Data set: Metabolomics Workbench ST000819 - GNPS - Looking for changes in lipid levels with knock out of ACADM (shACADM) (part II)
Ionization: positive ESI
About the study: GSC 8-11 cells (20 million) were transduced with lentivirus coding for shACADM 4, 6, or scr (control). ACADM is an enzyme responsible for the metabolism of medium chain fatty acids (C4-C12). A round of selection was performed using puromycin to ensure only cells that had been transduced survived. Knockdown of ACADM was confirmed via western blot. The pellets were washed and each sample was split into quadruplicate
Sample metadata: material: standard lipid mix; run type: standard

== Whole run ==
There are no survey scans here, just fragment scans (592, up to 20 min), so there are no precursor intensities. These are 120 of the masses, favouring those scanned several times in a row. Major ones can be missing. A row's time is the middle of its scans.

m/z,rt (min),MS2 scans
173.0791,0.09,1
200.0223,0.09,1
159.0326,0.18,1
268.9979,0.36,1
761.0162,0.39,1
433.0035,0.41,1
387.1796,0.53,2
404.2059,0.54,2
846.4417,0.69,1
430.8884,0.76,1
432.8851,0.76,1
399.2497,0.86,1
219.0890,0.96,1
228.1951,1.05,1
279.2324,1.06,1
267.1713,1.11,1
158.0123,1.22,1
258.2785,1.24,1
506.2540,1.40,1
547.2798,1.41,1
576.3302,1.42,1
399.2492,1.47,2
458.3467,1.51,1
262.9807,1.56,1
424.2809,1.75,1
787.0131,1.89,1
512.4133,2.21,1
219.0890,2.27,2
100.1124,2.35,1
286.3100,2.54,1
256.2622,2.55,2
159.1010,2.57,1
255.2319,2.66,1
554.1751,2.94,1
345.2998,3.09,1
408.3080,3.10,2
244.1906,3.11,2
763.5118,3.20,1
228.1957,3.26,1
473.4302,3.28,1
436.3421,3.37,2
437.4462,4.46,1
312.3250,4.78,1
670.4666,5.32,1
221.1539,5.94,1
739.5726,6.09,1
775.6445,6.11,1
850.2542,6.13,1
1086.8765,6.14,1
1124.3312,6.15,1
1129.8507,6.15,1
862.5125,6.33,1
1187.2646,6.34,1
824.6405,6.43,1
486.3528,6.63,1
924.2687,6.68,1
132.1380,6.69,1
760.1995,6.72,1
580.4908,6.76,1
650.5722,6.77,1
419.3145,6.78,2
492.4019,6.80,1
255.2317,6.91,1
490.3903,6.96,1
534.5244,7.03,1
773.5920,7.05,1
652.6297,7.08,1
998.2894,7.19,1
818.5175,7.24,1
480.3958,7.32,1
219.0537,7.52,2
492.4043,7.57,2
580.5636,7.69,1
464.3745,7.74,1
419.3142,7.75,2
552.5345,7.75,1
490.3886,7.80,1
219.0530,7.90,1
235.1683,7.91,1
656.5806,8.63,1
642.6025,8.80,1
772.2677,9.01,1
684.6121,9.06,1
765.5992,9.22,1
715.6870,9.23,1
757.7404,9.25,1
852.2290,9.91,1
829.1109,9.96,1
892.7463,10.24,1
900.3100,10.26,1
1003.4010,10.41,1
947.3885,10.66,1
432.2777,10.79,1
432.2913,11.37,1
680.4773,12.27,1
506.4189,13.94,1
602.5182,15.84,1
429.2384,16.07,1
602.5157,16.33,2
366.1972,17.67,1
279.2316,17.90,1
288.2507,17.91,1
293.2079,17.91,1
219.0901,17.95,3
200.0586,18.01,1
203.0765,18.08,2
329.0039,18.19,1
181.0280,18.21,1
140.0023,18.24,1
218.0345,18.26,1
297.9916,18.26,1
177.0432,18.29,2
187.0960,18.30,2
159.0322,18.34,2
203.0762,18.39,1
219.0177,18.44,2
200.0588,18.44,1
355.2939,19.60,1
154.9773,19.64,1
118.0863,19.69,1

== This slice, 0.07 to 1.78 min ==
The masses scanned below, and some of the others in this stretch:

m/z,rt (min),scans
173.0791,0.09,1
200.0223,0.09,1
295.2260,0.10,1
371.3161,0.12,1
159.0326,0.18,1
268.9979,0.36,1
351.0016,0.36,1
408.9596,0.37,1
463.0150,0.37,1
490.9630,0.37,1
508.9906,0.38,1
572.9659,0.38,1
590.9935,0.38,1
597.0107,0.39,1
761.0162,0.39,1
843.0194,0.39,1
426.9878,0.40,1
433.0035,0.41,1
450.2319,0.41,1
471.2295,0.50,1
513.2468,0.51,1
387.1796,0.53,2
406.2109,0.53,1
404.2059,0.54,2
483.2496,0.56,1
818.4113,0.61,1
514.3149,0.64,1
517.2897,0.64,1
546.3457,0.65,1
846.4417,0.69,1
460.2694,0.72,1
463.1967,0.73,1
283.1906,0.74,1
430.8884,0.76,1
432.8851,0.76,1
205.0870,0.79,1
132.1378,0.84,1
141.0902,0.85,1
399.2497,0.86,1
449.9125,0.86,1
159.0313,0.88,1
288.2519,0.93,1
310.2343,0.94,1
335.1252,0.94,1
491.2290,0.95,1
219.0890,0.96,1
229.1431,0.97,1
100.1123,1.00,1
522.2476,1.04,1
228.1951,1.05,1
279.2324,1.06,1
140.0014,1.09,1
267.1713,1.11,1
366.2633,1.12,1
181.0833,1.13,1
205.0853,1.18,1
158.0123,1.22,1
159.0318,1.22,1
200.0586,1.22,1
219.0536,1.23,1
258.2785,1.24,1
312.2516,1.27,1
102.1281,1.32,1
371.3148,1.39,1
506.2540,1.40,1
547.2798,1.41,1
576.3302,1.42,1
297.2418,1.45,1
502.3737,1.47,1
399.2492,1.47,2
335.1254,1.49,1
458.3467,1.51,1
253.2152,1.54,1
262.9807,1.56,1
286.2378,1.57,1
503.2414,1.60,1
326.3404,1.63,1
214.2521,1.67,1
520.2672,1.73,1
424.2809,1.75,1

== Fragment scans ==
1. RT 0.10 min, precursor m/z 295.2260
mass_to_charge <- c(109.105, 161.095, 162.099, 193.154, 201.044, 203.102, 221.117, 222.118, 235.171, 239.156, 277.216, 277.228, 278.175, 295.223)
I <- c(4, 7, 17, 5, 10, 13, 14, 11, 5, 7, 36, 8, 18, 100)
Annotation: Precursor loses H2O to 277.216. No formula scored well. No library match.

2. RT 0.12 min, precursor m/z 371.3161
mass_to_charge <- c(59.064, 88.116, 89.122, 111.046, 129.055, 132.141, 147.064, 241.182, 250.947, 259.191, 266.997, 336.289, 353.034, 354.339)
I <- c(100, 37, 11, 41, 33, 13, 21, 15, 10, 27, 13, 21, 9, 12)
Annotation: Tentative composition C22H43O4+. The call may need more than this one scan.

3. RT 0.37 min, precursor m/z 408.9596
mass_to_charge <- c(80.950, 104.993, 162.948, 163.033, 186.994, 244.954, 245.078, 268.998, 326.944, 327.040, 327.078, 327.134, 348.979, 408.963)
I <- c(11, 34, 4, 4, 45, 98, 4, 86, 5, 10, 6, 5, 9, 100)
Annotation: Reads as salt cluster ion (C8H12O8ClNa6+).

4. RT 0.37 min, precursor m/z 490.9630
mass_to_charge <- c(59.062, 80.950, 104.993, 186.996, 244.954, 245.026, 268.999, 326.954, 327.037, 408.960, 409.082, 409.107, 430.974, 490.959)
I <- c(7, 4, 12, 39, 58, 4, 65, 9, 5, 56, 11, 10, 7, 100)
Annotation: Reads as salt cluster ion (C10H15O10ClNa7+).

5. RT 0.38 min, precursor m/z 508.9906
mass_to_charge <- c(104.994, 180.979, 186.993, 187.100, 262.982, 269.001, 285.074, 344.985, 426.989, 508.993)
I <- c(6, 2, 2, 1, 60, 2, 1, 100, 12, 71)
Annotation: Reads as inorganic or metal-containing ion.

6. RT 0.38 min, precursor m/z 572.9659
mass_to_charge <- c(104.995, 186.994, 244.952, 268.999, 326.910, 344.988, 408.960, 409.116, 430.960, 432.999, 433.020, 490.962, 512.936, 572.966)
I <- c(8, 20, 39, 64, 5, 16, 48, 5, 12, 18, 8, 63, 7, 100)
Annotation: Reads as salt cluster ion (C12H18O12ClNa8+).

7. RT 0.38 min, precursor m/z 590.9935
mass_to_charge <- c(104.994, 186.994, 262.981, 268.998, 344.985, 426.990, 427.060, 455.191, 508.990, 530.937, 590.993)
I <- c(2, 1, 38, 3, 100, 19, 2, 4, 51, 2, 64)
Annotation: Reads as inorganic or metal-containing ion.

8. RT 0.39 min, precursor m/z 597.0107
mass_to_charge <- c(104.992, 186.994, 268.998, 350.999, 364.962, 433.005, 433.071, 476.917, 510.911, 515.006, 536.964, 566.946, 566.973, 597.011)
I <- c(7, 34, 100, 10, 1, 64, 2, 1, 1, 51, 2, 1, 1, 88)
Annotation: Reads as salt cluster ion (C14H21O14Na8+).

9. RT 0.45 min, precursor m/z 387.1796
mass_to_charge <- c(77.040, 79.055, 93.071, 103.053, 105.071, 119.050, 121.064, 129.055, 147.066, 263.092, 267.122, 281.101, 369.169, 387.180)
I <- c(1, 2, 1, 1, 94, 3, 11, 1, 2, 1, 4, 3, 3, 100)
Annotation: Tentative composition C22H27O6+. This scan alone may not settle the call.
Fragment ions:
  m/z 105.071 C8H9+
  m/z 121.064 C8H9O+
  m/z 387.180 precursor
Possible structures for C22H26O6 [M+H]+ (probability):
  Cc1ccc(C2OC3COC(c4ccc(C)cc4)OC3C(C(O)CO)O2)cc1 (0.28)
  Cc1ccc(C2OCC(C(O)C(O)C3COC(c4ccc(C)cc4)O3)O2)cc1 (0.03)
  other (0.69)

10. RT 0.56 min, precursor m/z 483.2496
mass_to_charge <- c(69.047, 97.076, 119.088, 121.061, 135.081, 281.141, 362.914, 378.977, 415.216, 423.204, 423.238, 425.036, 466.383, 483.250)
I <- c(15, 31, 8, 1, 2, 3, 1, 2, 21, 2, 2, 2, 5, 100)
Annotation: Fragments with one fitting formula: 135.081 C9H11O+, 97.076 C5H9N2+. No formula scored well. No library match.

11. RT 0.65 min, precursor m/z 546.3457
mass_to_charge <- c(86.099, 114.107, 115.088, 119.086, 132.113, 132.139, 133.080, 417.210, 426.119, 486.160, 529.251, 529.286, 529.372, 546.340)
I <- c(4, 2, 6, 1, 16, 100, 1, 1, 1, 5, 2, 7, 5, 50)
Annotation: Fragments with one fitting formula: 132.139 C7H18NO+, 132.113 C5H14N3O+. No formula scored well. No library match.

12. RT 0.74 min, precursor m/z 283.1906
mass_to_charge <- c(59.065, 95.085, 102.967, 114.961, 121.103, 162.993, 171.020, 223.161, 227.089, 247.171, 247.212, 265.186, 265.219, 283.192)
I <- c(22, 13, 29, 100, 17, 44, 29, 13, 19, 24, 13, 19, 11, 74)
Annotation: Fragments with one fitting formula: 95.085 C7H11+. No formula scored well. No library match.

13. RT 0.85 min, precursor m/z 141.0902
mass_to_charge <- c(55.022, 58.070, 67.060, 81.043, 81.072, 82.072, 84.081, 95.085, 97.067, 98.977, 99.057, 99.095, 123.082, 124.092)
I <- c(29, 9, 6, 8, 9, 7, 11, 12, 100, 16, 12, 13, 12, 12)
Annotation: Precursor loses CH2O2 to 95.085. Fragments with one fitting formula: 95.085 C7H11+, 84.081 C5H10N+. No formula scored well. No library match.

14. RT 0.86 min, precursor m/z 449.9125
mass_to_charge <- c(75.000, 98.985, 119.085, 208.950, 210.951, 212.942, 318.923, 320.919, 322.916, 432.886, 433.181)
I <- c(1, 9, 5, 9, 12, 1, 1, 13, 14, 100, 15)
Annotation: Reads as inorganic or metal-containing ion.

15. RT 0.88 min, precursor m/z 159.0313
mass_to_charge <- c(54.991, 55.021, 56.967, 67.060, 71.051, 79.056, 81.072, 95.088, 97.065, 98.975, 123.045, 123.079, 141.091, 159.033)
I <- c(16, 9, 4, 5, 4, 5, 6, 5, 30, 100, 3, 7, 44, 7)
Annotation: No formula scored well. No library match.

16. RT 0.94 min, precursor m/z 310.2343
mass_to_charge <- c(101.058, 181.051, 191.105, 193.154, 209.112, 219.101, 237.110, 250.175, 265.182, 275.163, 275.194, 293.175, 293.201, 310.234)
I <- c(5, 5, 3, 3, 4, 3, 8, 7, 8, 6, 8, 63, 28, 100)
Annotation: Composition C16H33NNaO3+; not identified further. Another ion of the same compound would help confirm this.

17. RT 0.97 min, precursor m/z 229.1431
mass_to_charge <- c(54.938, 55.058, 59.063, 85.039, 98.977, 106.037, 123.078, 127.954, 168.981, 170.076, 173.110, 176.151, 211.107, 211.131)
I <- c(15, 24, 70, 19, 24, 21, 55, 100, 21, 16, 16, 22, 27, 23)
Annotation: Precursor loses H2O to 211.131. No formula scored well. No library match.

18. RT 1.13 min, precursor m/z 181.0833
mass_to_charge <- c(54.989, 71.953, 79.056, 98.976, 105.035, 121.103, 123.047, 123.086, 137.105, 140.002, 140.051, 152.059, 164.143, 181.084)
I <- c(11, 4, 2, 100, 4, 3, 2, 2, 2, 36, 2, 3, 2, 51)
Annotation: Tentative composition C8H14NaO3+. The call may need more than this one scan. Much of the strong signal is not assigned to this ion.

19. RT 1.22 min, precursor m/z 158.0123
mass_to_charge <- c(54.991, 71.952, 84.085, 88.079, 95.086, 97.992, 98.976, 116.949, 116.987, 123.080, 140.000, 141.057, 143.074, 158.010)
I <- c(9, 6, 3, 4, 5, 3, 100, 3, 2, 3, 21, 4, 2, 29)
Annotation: Reads as inorganic or metal-containing ion.

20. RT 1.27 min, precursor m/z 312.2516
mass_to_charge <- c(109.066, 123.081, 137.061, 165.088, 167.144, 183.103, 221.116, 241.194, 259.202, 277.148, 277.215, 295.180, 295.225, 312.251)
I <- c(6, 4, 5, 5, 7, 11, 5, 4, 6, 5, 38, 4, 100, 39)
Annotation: Precursor loses NH3 to 295.225. Formula candidates: C18H34NO3+ 0.60. If C18H34NO3+: fragment formulas: 295.225 C18H31O3+, 277.215 C18H29O2+. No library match.

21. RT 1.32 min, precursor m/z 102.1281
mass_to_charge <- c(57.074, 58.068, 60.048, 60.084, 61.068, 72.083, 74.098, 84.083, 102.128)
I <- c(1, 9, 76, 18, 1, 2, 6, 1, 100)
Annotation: Tentative composition C6H16N+.

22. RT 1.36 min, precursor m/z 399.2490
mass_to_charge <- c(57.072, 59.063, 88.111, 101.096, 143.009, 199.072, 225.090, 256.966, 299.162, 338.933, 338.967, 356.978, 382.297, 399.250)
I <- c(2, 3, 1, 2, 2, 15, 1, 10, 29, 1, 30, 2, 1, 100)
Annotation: Tentative composition C18H40O7P+.
Fragment ions:
  m/z 101.096 C6H13O+
  m/z 143.009 C2H8O5P+
  m/z 199.072 C6H16O5P+
  m/z 299.162 C12H28O6P+
  m/z 399.250 precursor

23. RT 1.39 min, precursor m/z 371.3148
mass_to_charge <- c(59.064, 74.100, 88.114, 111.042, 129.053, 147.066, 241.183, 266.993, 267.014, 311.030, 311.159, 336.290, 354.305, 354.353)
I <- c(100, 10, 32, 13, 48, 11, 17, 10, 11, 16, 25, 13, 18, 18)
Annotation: Tentative composition C22H43O4+.

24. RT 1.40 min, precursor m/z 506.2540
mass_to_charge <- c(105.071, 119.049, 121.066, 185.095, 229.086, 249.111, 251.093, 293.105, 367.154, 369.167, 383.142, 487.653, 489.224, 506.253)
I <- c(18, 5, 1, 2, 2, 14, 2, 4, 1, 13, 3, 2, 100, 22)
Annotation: Tentative composition C30H36NO6+.
Fragment ions:
  m/z 119.049 C8H7O+
  m/z 249.111 C14H17O4+
  m/z 369.167 C22H25O5+
  m/z 489.224 C30H33O6+ loss of NH3
  m/z 506.253 precursor

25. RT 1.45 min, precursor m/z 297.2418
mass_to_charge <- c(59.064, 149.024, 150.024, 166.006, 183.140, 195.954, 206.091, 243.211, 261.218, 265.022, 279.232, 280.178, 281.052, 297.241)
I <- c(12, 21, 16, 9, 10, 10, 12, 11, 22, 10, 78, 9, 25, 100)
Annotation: Composition C18H33O3+; not identified further.

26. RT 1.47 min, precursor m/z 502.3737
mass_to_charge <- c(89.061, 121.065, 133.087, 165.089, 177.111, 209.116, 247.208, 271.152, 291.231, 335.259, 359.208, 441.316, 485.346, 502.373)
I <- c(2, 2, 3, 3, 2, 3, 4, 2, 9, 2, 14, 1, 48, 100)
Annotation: Tentatively CCCCCCCCCc1ccc(OCCOCCOCCOCCOCCOCCO)cc1 or a related isomer (C27H48O7, [M+NH4]+). This scan alone may not settle the call.
Fragment ions:
  m/z 209.116 C12H17O3+
  m/z 271.152 C14H23O5+
  m/z 359.208 C18H31O7+
  m/z 485.346 C27H49O7+ loss of NH3
  m/z 502.373 precursor
Possible structures for C27H48O7 [M+NH4]+ (probability):
  CCCCCCCCCc1ccc(OCCOCCOCCOCCOCCOCCO)cc1 (0.30)
  CCCCCCC(C)(C)c1ccc(OCCOCCOCCOCCOCCOCCO)cc1 (0.04)
  CCC(C)CCC(CC)c1ccc(OCCOCCOCCOCCOCCOCCO)cc1 (0.04)
  CCCCCC(C)(CC)c1ccc(OCCOCCOCCOCCOCCOCCO)cc1 (0.03)
  other (0.59)

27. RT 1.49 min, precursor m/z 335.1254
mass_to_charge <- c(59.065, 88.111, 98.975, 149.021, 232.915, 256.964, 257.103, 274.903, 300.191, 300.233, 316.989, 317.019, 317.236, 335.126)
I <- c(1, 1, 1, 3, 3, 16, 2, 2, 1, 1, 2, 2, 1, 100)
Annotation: Composition C19H20NaO4+; not identified further. Another ion of the same compound would help confirm this.

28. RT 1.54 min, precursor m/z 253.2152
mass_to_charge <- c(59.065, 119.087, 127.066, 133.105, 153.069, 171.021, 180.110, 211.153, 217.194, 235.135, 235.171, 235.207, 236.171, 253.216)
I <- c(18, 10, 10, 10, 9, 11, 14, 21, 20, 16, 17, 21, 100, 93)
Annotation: Precursor loses 2 H2O to 217.194. No formula scored well. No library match.

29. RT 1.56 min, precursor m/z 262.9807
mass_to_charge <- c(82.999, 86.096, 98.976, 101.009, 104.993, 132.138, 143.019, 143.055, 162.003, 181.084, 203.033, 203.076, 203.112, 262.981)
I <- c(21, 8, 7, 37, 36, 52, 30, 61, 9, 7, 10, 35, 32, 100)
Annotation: No formula scored well. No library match.

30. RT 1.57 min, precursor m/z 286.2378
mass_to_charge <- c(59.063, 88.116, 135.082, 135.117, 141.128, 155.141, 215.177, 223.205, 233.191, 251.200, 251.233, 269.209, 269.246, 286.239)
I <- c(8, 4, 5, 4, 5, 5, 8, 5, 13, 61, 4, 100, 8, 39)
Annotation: Precursor loses H2O + NH3 to 251.200. Formula candidates: C16H32NO3+ 0.94. Top candidate: [M+H]+ of C16H31NO3. If C16H32NO3+: fragments: 269.209 C16H29O3+, 251.200 C16H27O2+, 223.205 C15H27O+, 141.128 C9H17O+, 135.117 C10H15+. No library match.

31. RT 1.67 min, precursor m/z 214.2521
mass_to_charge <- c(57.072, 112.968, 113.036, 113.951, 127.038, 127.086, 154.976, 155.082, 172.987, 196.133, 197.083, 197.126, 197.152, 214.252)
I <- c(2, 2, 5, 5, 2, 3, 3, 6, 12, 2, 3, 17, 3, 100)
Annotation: Tentative composition C14H32N+. This scan alone may not settle the call.

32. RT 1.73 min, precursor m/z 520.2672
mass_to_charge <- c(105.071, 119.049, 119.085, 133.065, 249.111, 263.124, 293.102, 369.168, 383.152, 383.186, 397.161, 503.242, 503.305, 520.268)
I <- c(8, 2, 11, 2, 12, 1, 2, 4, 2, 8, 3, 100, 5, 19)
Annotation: Tentative composition C31H38NO6+.
Fragment ions:
  m/z 119.085 C9H11+
  m/z 249.111 C14H17O4+
  m/z 383.186 C23H27O5+
  m/z 503.242 C31H35O6+ loss of NH3
  m/z 520.268 precursor

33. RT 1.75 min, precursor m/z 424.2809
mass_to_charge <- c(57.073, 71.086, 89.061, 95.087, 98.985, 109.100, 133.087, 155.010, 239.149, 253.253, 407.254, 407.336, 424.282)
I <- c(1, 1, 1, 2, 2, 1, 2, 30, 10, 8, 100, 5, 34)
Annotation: Precursor loses NH3 to 407.254. Formula candidates: C20H43NO6P+ 0.54. If C20H43NO6P+: assigned ions: 407.254 C20H40O6P+, 253.253 C17H33O+, 155.010 C3H8O5P+. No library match.

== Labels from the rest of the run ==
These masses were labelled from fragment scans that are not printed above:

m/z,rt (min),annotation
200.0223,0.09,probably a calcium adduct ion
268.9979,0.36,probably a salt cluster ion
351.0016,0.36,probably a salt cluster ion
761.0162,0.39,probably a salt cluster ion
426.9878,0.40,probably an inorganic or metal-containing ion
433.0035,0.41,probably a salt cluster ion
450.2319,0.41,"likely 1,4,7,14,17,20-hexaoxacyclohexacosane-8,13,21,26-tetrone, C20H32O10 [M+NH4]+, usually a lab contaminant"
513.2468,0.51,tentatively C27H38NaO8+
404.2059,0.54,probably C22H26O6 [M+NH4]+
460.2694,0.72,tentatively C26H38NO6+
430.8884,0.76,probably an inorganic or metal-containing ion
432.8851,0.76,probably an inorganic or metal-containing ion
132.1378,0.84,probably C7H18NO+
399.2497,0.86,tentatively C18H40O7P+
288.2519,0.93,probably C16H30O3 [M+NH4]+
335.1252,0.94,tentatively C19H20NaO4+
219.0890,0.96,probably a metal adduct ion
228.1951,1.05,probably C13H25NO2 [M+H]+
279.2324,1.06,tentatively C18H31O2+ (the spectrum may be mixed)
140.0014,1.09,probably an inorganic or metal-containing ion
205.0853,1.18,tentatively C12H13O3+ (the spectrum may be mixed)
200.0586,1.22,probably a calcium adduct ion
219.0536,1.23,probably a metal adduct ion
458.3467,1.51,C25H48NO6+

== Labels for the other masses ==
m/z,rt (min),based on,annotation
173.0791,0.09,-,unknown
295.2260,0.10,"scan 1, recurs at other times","unknown (perhaps background, or a peak's tail)"
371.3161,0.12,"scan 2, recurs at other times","tentatively C22H43O4+ (perhaps background, or a peak's tail)"
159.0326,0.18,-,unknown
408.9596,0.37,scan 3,probably a salt cluster ion
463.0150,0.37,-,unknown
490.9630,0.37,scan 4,probably a salt cluster ion
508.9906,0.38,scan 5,probably an inorganic or metal-containing ion
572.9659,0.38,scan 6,probably a salt cluster ion
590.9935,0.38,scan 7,probably an inorganic or metal-containing ion
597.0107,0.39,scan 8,probably a salt cluster ion
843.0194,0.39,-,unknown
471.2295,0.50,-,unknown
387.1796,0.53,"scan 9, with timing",probably [M+H]+ of the molecule that gives 404.2059 (C22H26O6)
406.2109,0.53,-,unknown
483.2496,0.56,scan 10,unknown
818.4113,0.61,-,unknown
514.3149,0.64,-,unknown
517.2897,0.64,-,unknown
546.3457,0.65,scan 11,unknown
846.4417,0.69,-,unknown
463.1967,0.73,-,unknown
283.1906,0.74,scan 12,unknown
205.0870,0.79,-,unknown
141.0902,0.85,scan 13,unknown
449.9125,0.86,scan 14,probably an inorganic or metal-containing ion
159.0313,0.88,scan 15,unknown
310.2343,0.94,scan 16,probably C16H33NNaO3+
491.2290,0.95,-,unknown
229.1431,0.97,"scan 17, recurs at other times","unknown (perhaps background, or a peak's tail)"
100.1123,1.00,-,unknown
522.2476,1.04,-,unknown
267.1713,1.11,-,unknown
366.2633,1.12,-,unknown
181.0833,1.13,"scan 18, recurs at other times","tentatively C8H14NaO3+ (the spectrum may be mixed) (perhaps background, or a peak's tail)"
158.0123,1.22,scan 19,probably an inorganic or metal-containing ion
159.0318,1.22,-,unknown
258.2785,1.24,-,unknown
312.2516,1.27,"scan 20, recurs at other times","unknown (perhaps background, or a peak's tail)"
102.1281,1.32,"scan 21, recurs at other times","tentatively C6H16N+ (perhaps background, or a peak's tail)"
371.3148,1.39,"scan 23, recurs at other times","tentatively C22H43O4+ (perhaps background, or a peak's tail)"
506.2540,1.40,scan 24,tentatively C30H36NO6+
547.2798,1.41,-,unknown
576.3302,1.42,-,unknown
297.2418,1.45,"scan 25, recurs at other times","probably C18H33O3+ (perhaps background, or a peak's tail)"
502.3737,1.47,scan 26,"tentatively CCCCCCCCCc1ccc(OCCOCCOCCOCCOCCOCCO)cc1 or an isomer, C27H48O7 [M+NH4]+, usually a lab contaminant"
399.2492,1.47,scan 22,tentatively C18H40O7P+
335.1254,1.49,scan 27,probably C19H20NaO4+
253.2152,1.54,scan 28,unknown
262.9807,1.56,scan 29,unknown
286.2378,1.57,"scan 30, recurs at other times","unknown (perhaps background, or a peak's tail)"
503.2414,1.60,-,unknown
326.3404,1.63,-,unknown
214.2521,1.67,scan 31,tentatively C14H32N+
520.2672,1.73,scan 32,tentatively C31H38NO6+
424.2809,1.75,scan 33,unknown

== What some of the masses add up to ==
- At 0.54 min, 2 masses probably come from one molecule, C22H26O6: 404.2059 [M+NH4]+ and 387.1796 [M+H]+.